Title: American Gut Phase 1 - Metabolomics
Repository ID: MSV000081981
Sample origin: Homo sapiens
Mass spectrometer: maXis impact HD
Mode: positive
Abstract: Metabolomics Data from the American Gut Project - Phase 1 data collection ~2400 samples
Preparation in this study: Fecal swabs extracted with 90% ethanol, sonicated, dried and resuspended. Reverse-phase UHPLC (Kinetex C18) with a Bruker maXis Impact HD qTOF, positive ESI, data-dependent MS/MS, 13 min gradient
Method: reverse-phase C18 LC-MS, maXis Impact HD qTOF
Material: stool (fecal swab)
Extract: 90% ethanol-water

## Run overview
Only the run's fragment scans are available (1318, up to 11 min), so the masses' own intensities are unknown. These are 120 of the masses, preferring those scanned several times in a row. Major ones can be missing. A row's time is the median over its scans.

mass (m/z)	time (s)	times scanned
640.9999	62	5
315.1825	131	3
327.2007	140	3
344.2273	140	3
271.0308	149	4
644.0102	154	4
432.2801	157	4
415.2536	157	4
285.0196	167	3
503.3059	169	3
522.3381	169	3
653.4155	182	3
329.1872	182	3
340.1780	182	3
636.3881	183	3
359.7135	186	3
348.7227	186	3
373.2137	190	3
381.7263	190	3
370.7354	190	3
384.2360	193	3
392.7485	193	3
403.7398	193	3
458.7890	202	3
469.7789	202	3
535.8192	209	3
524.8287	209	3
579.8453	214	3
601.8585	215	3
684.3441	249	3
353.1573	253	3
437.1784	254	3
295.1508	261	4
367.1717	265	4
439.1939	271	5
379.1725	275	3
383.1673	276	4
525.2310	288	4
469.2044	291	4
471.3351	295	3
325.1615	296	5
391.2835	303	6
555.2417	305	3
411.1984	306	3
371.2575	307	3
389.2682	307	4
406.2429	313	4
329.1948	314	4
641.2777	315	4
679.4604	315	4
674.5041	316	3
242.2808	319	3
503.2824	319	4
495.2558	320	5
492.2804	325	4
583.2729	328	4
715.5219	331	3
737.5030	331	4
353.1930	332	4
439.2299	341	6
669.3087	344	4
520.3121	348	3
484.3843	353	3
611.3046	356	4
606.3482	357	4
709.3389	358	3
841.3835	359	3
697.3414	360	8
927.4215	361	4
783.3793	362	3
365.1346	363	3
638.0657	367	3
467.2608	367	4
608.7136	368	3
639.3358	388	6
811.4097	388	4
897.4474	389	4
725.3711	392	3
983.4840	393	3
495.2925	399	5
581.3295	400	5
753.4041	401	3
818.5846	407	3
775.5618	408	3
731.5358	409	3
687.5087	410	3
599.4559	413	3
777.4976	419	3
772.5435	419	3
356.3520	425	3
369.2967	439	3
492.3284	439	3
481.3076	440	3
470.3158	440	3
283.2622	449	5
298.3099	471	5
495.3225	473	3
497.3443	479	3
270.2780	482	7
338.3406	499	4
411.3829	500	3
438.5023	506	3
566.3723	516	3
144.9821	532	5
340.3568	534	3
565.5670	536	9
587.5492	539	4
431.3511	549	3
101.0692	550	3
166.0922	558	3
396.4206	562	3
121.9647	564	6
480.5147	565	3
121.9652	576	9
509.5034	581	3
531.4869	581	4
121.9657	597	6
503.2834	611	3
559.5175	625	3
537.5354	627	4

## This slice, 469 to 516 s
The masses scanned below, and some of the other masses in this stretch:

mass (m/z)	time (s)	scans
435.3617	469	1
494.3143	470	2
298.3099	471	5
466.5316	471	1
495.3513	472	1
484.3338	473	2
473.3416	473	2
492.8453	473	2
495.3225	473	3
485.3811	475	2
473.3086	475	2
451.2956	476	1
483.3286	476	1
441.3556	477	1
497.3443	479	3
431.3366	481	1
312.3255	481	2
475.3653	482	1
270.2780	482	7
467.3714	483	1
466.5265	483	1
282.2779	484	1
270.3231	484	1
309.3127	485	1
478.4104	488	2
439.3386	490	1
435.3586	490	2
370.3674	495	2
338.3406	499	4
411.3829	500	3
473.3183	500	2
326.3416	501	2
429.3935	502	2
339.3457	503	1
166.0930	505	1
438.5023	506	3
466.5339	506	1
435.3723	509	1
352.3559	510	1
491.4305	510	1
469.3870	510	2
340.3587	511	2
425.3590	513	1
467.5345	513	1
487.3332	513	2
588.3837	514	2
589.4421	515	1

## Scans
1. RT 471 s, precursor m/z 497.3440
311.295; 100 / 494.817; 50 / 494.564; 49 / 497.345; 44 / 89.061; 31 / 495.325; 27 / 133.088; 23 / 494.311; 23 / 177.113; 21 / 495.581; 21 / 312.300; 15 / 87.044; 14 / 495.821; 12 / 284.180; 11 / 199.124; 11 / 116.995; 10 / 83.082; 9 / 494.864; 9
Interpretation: Best ion formula, uncertain: C28H49O7+. A better scan would help confirm this.

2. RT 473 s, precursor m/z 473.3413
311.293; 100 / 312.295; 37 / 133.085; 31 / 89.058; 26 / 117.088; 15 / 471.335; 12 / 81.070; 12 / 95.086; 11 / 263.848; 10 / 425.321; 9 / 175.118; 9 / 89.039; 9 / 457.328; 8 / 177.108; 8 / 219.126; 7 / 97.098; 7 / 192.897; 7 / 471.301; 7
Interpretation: Tentatively Phylloquinone, CC(=CCC1=C(C)C(=O)c2ccccc2C1=O)CCCC(C)CCCC(C)CCCC(C)C or a related isomer (C31H46O2, [M+Na]+). A better scan would help confirm this. (p = 0.52).
Peaks: 311.293 C20H39O2+; 95.086 C7H11+; 89.039 C7H5+; 81.070 C6H9+

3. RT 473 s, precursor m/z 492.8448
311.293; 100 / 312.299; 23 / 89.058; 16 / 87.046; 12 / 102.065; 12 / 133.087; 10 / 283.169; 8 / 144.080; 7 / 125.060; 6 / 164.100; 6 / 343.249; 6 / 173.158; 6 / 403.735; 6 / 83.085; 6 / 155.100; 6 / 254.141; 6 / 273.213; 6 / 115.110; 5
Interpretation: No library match. No confident formula. Low-mass fragments fit 125.060 C7H9O2+, 102.065 C3H8N3O+, 83.085 C6H11+.

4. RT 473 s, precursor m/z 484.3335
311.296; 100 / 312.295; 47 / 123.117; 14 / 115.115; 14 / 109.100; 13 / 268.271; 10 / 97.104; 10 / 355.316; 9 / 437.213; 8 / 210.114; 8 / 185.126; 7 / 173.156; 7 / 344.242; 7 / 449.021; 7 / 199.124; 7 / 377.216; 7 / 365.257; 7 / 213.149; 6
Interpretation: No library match. No confident formula. Low-mass fragments fit 123.117 C9H15+.

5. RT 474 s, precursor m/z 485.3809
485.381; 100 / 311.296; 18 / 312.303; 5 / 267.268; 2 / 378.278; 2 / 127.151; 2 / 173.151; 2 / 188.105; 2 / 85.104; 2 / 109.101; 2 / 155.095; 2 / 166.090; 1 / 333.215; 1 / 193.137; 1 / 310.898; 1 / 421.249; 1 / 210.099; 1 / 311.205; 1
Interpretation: Best ion formula, uncertain: C28H53O6+. A better scan would help confirm this.

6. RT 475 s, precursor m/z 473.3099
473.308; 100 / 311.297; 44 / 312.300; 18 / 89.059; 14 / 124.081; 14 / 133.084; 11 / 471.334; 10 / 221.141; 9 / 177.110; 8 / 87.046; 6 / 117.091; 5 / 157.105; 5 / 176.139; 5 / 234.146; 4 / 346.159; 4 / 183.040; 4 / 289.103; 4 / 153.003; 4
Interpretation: Best ion formula, uncertain: C25H45O8+. A better scan would help confirm this.

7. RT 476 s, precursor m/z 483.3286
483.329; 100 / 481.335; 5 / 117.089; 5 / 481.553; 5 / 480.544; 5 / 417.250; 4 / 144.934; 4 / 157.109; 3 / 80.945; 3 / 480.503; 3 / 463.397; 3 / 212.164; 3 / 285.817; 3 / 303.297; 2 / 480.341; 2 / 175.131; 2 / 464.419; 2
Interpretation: Best ion formula, uncertain: C25H48NaO7+. This ion alone may not settle the call.

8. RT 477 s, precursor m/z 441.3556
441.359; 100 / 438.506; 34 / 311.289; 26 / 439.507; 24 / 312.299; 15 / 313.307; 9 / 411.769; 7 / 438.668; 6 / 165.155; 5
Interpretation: Best ion formula, uncertain: C26H49O5+. A better scan would help confirm this.

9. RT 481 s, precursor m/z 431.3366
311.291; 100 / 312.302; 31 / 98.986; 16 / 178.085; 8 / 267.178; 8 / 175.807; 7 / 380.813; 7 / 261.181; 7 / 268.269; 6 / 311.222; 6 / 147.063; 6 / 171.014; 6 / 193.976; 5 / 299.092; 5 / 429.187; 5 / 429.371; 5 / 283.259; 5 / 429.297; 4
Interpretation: Best ion formula, uncertain: C24H47O6+. A better scan would help confirm this. Much of the strong signal is not assigned to this ion.

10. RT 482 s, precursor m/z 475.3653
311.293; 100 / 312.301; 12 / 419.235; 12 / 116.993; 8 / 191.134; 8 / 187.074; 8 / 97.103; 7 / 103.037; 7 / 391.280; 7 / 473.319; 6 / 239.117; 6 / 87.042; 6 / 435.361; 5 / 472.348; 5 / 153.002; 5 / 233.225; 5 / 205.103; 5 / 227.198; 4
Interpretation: Best ion formula, uncertain: C26H51O7+. A better scan would help confirm this. (p = 0.88).
Peaks: 311.293 C20H39O2+; 233.225 C17H29+; 187.074 C12H11O2+

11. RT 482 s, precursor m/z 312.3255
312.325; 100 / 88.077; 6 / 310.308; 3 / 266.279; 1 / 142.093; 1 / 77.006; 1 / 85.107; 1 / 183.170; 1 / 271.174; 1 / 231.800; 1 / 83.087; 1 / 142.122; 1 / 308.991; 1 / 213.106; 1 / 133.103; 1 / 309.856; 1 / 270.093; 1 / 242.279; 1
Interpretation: Ion formula C20H42NO+; adduct and structure open. A better scan would help confirm this.

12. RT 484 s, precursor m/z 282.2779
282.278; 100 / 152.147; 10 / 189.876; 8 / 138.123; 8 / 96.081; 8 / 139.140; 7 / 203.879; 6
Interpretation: Best ion formula, uncertain: C18H36NO+. A better scan would help confirm this.

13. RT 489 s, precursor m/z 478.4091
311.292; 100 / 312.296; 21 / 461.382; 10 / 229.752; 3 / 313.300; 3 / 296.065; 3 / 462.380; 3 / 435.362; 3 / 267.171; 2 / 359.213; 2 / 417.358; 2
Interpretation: Ion formula C26H56NO6+; adduct and structure open. Much of the strong signal is not assigned to this ion.

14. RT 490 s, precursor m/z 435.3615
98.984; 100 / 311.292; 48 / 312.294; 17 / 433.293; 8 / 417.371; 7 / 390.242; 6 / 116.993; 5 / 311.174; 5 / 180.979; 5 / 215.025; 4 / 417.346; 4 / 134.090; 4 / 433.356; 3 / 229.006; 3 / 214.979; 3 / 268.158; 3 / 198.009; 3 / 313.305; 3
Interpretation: Tentatively didodecyl hydrogen phosphate, CCCCCCCCCCCCOP(=O)(O)OCCCCCCCCCCCC or a related isomer (C24H51O4P, [M+H]+). (p = 0.63). Class: Organic phosphoric acids and derivatives.
Peaks: 98.984 H4O4P+

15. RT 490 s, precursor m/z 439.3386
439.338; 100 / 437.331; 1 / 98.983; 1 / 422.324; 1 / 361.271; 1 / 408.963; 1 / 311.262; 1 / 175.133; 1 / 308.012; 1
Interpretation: Best ion formula, uncertain: C24H48NaO5+. This ion alone may not settle the call.

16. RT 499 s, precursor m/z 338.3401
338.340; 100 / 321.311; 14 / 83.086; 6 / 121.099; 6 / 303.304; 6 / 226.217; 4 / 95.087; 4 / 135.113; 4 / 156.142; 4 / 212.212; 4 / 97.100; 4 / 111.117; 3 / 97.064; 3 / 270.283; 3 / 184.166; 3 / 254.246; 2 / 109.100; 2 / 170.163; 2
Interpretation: Best ion formula, uncertain: C22H44NO+.

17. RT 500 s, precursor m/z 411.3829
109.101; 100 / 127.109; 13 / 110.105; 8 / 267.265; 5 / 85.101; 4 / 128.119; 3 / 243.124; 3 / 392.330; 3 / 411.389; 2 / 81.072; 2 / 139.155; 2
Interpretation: C26H51O3+; most likely C26H50O3 as [M+H]+. No structure assigned. A better scan would help confirm this. (p = 0.76).
Peaks: 109.101 C8H13+

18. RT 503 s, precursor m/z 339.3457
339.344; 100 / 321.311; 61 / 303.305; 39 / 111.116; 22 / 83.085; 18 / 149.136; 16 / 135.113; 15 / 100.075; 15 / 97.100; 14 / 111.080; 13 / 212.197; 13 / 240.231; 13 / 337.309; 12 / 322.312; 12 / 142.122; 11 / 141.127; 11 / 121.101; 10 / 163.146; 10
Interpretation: Best ion formula, uncertain: C22H44NO+. The selected precursor is its M+1 isotope peak.

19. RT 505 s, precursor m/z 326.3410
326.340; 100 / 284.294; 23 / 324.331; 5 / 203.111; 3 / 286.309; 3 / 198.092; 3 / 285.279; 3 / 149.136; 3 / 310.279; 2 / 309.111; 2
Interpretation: Best ion formula, uncertain: C21H44NO+. (p = 0.79).
Ranked candidates for C21H43NO [M+H]+: 14% N-propan-2-yloctadecanamide, CCCCCCCCCCCCCCCCCC(=O)NC(C)C; 3% 16-methyl-N-propan-2-ylheptadecanamide, CC(C)CCCCCCCCCCCCCCC(=O)NC(C)C; 83% none of these
Peaks: 326.340 precursor; 286.309 C18H40NO+ (loss of C3H4); 284.294 C18H38NO+ (loss of C3H6)

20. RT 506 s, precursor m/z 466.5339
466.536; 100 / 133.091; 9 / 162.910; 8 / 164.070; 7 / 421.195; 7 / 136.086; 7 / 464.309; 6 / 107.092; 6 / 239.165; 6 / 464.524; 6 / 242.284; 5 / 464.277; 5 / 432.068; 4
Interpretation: Best ion formula, uncertain: C32H68N+. A better scan would help confirm this.

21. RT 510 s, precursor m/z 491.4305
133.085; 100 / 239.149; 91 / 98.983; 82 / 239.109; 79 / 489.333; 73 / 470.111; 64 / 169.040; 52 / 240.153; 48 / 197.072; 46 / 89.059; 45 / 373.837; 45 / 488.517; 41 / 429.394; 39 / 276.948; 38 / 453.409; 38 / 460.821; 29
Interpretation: Ion formula C28H59O6+; adduct and structure open. A better scan would help confirm this.

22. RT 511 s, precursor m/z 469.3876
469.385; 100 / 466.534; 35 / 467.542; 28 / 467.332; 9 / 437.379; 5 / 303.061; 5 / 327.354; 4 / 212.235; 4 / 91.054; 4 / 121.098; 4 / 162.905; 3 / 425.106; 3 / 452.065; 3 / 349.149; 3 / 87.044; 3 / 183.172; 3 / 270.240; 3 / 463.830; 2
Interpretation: Best ion formula, uncertain: C26H54NaO5+. This ion alone may not settle the call.

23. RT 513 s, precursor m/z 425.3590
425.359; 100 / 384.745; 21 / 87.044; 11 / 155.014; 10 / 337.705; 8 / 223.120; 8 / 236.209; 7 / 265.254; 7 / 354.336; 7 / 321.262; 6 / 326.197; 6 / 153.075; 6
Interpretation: Best ion formula, uncertain: C24H50NaO4+. This ion alone may not settle the call.

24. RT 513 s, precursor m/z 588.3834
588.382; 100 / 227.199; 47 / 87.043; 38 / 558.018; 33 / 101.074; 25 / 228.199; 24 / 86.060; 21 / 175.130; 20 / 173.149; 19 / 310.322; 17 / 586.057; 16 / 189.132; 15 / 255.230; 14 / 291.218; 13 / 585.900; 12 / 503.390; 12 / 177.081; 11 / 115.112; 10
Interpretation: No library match. No confident formula. Low-mass fragments fit 87.043 C4H7O2+, 86.060 C4H8NO+.

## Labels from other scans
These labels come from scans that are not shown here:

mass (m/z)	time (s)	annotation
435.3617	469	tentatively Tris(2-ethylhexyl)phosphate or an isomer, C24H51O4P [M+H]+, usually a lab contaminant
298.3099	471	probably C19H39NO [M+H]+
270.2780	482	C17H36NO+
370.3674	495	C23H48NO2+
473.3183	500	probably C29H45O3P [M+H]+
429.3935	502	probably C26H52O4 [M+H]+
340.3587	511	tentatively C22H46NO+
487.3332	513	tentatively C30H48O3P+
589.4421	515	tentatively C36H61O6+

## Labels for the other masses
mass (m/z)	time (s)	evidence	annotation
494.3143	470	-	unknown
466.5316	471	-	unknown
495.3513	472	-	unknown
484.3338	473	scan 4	unknown
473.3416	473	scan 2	tentatively Phylloquinone or an isomer, C31H46O2 [M+Na]+
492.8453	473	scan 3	unknown
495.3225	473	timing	probably [M+2Na-H]+ of the molecule that gives 473.3416 (tentatively Phylloquinone or an isomer)
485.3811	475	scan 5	tentatively C28H53O6+
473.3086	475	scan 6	tentatively C25H45O8+
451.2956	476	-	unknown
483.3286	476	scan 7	tentatively C25H48NaO7+
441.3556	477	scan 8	tentatively C26H49O5+
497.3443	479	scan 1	tentatively C28H49O7+
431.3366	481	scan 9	tentatively C24H47O6+ (the spectrum may be mixed)
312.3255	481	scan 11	probably C20H42NO+
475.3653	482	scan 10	tentatively C26H51O7+
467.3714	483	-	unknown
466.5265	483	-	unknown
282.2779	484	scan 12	tentatively C18H36NO+
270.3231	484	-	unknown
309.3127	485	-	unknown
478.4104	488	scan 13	probably C26H56NO6+ (the spectrum may be mixed)
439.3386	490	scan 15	tentatively C24H48NaO5+
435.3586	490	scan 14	tentatively didodecyl hydrogen phosphate or an isomer, C24H51O4P [M+H]+, usually a lab contaminant
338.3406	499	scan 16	tentatively C22H44NO+
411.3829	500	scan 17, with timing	probably [M+H-H2O]+ of the molecule that gives 429.3935 (C26H52O4)
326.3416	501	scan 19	tentatively C21H44NO+
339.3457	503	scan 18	perhaps an isotope peak of C22H44NO+
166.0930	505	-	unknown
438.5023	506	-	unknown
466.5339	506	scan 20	tentatively C32H68N+
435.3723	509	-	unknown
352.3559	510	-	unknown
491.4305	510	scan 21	probably C28H59O6+
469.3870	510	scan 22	tentatively C26H54NaO5+
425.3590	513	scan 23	tentatively C24H50NaO4+
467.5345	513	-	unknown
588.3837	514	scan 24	unknown

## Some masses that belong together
- At 473 s, 2 masses probably come from one molecule, tentatively Phylloquinone or an isomer (C31H46O2): 473.3416 [M+Na]+ and 495.3225 [M+2Na-H]+.
- At 502 s, 2 masses probably come from one molecule, C26H52O4: 429.3935 [M+H]+ and 411.3829 [M+H-H2O]+.